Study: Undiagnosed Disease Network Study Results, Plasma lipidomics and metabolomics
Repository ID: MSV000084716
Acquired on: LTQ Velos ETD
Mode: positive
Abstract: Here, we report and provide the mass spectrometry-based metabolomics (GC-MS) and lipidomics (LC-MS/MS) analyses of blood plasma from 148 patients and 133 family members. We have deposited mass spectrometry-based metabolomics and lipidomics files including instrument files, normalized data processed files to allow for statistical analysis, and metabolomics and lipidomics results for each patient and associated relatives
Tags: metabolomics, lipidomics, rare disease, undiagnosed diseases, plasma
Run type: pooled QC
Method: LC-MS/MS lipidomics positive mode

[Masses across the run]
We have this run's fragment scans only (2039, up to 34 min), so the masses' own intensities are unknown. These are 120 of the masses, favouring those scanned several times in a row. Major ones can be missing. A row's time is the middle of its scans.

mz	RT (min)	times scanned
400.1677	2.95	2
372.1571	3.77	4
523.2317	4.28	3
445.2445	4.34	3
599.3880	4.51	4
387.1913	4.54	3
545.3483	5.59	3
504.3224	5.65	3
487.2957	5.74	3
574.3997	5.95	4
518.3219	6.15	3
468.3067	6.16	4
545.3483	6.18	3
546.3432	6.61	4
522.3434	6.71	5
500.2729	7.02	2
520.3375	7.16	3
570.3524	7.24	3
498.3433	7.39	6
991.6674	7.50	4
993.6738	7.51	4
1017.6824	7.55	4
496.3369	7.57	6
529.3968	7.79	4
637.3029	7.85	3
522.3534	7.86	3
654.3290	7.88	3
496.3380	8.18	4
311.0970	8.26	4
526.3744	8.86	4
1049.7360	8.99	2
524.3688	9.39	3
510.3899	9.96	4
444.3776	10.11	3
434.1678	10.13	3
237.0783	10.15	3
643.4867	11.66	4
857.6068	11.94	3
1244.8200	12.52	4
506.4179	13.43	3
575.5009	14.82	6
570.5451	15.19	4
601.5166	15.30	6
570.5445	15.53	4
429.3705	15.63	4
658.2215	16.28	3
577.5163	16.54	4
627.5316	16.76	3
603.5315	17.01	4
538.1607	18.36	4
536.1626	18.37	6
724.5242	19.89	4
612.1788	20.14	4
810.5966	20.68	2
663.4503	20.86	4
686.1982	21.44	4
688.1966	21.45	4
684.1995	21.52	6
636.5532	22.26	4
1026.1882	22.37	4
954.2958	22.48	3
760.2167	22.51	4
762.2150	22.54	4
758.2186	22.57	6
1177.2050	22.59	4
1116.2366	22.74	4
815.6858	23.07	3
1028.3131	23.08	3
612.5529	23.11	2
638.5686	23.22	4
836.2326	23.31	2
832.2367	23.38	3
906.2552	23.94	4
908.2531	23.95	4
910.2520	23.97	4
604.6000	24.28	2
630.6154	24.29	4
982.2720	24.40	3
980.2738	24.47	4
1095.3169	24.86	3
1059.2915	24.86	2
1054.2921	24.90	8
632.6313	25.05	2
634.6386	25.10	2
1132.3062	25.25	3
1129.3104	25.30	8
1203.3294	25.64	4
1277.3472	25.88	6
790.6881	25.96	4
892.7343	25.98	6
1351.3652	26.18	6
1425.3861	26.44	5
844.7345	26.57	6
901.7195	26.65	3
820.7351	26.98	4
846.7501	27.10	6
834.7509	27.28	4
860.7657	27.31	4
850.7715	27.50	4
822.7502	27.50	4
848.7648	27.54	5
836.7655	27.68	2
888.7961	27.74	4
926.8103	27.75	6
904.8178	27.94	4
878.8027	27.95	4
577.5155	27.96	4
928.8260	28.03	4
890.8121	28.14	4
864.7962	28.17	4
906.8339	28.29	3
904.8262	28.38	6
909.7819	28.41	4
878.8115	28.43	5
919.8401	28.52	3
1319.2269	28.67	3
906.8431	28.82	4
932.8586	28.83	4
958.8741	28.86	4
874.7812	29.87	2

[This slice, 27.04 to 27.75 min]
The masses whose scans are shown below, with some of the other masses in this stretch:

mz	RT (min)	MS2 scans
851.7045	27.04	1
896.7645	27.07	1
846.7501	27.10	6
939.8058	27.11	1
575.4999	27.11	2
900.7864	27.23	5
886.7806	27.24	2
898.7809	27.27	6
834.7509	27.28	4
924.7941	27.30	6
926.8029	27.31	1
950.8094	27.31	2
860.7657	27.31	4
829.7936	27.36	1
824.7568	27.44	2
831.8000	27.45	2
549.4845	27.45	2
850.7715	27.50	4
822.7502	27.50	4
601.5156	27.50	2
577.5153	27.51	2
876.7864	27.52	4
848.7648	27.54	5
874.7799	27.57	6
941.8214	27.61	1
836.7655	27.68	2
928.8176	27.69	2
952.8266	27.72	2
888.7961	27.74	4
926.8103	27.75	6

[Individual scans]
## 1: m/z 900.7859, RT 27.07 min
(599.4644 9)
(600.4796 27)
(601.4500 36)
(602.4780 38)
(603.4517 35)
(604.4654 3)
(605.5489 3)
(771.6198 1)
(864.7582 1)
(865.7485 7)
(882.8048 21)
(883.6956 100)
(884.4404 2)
Composition C57H104NO6+; not identified further. The selected precursor is its M+2 isotope peak.

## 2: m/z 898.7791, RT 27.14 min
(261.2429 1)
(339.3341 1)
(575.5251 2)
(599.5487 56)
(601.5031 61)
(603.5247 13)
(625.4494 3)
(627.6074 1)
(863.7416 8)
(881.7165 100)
Composition C57H104NO6+; not identified further. Class: Glycerolipids. A better scan would help confirm this.
Peak formulas, by exact mass:
m/z 601.5031 C38H67NO4+•

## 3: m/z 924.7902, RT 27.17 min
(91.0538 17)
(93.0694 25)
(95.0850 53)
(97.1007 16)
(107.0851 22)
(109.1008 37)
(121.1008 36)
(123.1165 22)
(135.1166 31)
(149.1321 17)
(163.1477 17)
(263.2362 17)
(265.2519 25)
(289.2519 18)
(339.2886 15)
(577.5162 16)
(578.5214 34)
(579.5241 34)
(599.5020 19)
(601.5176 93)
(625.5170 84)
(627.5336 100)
Tentative composition C59H104NO6+.

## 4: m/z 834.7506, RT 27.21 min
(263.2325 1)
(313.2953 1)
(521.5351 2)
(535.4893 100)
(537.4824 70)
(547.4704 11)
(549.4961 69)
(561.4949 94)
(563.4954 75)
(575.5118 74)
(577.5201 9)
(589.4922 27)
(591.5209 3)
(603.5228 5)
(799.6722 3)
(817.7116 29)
Composition C52H100NO6+; not identified further. A better scan would help confirm this.

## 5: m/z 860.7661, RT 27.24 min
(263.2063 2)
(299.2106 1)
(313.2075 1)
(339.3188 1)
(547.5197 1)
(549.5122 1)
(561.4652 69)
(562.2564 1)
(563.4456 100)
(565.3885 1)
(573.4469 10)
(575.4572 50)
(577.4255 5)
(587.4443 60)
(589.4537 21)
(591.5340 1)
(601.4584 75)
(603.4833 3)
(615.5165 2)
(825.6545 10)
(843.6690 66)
Tentative composition C54H102NO6+. A better scan would help confirm this. Some main peaks are unassigned, so the spectrum may be mixed.

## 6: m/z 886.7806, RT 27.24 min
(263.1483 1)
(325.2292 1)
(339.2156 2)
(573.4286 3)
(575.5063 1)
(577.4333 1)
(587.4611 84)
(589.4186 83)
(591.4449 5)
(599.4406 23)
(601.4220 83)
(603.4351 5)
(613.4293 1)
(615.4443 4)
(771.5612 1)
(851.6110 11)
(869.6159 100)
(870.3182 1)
Tentative composition C56H104NO6+. A better scan would help confirm this. Some main peaks are unassigned, so the spectrum may be mixed.

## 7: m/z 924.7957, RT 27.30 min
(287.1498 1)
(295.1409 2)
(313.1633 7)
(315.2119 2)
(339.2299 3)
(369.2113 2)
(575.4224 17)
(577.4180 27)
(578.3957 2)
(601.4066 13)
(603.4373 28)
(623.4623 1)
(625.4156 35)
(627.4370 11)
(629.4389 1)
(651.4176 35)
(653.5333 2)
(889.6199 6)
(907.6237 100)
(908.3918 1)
Tentative composition C59H106NO6+. A better scan would help confirm this. Some main peaks are unassigned, so the spectrum may be mixed.

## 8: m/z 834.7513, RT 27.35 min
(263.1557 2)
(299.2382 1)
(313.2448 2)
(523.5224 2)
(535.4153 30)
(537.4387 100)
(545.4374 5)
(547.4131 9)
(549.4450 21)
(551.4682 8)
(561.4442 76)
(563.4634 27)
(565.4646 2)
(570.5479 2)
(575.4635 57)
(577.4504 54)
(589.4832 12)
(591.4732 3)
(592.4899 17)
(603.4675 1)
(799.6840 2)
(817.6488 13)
Composition C52H100NO6+; not identified further. A better scan would help confirm this. Some main peaks are unassigned, so the spectrum may be mixed.

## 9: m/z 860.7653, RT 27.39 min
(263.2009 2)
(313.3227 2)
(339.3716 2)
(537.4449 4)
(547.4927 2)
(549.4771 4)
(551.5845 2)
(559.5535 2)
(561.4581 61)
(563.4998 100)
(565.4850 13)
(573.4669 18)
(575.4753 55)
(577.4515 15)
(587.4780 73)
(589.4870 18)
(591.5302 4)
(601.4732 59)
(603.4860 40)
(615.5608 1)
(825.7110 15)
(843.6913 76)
Composition C54H102NO6+; not identified further. Some main peaks are unassigned, so the spectrum may be mixed.

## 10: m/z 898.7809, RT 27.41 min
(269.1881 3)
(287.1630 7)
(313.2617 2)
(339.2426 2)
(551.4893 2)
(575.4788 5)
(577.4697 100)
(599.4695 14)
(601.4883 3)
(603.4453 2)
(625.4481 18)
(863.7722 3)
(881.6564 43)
Tentative composition C57H104NO6+.
Peak formulas, by exact mass:
m/z 287.1630 C18H23O3+
m/z 577.4697 C35H63NO5+•

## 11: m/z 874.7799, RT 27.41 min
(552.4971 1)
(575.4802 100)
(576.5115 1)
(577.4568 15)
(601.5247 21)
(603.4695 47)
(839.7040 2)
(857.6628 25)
Composition C55H104NO6+; not identified further. A better scan would help confirm this. Some main peaks are unassigned, so the spectrum may be mixed.

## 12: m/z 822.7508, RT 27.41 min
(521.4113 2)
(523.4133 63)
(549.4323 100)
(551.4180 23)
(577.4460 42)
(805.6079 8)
Tentative composition C51H100NO6+. A better scan would help confirm this. Some main peaks are unassigned, so the spectrum may be mixed.

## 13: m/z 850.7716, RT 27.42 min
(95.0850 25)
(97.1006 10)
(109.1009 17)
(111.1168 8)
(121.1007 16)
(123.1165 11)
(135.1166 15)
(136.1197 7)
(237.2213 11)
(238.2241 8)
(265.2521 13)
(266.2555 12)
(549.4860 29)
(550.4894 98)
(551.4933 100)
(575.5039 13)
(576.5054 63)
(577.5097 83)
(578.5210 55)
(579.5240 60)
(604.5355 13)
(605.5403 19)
Composition C53H102NO6+; not identified further. The selected precursor is its M+2 isotope peak.

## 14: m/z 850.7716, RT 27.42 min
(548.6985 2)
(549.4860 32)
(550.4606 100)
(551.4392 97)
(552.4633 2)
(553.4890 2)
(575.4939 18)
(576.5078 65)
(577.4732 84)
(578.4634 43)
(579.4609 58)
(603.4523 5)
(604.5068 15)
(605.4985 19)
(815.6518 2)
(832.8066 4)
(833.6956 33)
Tentative composition C53H102NO6+. The selected precursor is its M+2 isotope peak.

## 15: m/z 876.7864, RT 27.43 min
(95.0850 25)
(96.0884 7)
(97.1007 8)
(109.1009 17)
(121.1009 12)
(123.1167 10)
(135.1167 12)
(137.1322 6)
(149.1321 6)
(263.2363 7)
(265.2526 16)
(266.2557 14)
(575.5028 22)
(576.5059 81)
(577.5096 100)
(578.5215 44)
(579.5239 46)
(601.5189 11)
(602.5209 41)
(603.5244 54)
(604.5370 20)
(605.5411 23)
Tentative composition C55H104NO6+. The selected precursor is its M+2 isotope peak.

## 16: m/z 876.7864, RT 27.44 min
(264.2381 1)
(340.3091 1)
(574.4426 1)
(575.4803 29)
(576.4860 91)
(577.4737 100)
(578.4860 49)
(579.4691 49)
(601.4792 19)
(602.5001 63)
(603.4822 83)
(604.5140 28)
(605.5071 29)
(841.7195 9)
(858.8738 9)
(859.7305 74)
Tentative composition C55H104NO6+. The selected precursor is its M+2 isotope peak.

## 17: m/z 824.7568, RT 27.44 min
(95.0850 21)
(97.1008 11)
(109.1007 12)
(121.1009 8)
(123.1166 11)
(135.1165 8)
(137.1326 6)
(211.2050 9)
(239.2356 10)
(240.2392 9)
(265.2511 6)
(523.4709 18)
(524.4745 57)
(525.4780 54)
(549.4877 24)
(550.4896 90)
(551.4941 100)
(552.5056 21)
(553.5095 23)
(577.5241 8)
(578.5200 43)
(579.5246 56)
Tentative composition C51H100NO6+. The selected precursor is its M+2 isotope peak.

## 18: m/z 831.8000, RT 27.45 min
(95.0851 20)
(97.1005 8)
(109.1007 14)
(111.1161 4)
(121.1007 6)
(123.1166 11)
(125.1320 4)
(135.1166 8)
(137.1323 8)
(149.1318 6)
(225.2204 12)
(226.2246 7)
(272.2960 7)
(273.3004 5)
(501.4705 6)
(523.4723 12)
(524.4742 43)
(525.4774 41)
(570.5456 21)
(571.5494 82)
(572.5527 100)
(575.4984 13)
Fragments with one fitting formula: 149.1318 C11H17+, 137.1323 C10H17+, 135.1166 C10H15+, 123.1166 C9H15+, 121.1007 C9H13+, 109.1007 C8H13+, 97.1005 C7H13+, 95.0851 C7H11+. No formula scored well. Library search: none.

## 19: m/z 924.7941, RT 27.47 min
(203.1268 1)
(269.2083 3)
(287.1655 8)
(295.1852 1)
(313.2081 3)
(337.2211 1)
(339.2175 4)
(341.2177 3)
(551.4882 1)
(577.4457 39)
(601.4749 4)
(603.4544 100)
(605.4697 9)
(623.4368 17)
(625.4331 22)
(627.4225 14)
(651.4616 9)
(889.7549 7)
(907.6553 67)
Composition C59H106NO6+; not identified further. A better scan would help confirm this.

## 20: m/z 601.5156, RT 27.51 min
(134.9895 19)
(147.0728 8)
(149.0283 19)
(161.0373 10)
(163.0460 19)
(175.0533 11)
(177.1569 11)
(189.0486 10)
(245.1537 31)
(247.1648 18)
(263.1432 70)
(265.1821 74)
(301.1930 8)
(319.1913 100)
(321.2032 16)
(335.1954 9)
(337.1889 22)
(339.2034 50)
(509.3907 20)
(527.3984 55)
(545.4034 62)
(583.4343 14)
Tentative composition C39H69O4+. A better scan would help confirm this.

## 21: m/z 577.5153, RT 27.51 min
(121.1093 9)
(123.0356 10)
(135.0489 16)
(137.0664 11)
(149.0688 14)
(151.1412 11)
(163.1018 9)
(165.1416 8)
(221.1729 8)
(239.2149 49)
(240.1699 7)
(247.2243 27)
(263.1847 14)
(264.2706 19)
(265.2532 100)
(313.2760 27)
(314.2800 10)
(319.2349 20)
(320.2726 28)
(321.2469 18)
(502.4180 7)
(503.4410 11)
Tentative composition C37H69O4+.

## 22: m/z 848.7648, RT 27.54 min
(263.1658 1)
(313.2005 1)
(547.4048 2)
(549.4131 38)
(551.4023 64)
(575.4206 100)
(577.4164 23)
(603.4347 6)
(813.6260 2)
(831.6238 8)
Composition C53H102NO6+; not identified further. A better scan would help confirm this. Some main peaks are unassigned, so the spectrum may be mixed.

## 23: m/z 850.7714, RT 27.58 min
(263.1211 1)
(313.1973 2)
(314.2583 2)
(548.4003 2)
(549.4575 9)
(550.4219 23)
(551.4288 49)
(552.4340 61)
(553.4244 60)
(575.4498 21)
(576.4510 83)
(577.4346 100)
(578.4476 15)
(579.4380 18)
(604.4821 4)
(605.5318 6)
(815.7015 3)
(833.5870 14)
Tentative composition C53H102NO6+. The selected precursor is its M+2 isotope peak.

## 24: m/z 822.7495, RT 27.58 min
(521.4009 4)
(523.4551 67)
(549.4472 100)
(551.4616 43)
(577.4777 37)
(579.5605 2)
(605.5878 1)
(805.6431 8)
Composition C51H100NO6+; not identified further. A better scan would help confirm this. Some main peaks are unassigned, so the spectrum may be mixed.

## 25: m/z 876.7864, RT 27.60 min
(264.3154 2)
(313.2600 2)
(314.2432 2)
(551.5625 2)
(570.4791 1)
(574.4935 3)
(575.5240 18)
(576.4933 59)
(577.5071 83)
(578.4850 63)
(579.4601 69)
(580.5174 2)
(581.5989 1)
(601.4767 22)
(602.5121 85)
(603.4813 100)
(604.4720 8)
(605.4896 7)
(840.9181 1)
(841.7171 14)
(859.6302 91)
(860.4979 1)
Tentative composition C55H104NO6+. The selected precursor is its M+2 isotope peak.

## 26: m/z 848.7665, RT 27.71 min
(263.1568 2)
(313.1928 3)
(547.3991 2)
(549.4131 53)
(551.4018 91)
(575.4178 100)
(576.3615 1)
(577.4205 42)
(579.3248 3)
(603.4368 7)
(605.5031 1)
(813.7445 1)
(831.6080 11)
Tentative composition C53H102NO6+. A better scan would help confirm this. Some main peaks are unassigned, so the spectrum may be mixed.

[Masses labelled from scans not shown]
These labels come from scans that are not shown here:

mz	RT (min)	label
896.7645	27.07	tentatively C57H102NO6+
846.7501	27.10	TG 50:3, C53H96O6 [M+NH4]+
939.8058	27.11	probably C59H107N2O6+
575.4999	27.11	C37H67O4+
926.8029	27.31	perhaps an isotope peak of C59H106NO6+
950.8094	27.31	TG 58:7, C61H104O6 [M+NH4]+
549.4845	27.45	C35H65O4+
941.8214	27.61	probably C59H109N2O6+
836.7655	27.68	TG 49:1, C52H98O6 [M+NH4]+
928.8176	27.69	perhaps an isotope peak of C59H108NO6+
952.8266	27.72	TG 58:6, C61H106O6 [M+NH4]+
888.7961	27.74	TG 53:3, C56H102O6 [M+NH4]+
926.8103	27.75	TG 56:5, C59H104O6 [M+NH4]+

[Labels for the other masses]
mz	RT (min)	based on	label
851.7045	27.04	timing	probably [M+Na]+ of the molecule that gives 846.7501 (TG 50:3)
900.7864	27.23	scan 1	perhaps an isotope peak of C57H104NO6+
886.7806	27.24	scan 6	tentatively C56H104NO6+ (the spectrum may be mixed)
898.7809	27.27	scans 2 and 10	probably C57H104NO6+
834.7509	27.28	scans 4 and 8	probably C52H100NO6+
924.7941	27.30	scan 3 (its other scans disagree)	perhaps an isotope peak of C59H104NO6+
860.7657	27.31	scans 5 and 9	tentatively C54H102NO6+ (the spectrum may be mixed)
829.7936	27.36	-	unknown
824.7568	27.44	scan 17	perhaps an isotope peak of C51H100NO6+
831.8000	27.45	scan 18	unknown
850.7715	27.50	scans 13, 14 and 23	perhaps an isotope peak of C53H102NO6+
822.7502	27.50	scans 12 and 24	tentatively C51H100NO6+ (the spectrum may be mixed)
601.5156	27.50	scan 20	tentatively C39H69O4+
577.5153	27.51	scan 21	tentatively C37H69O4+
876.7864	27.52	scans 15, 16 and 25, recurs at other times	perhaps an isotope peak of C55H104NO6+ (perhaps background, or a peak's tail)
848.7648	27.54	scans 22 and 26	probably C53H102NO6+ (the spectrum may be mixed)
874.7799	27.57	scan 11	probably C55H104NO6+ (the spectrum may be mixed)

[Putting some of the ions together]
- At 27.10 min, 2 masses probably come from one molecule, TG 50:3 (C53H96O6): 846.7501 [M+NH4]+ and 851.7045 [M+Na]+.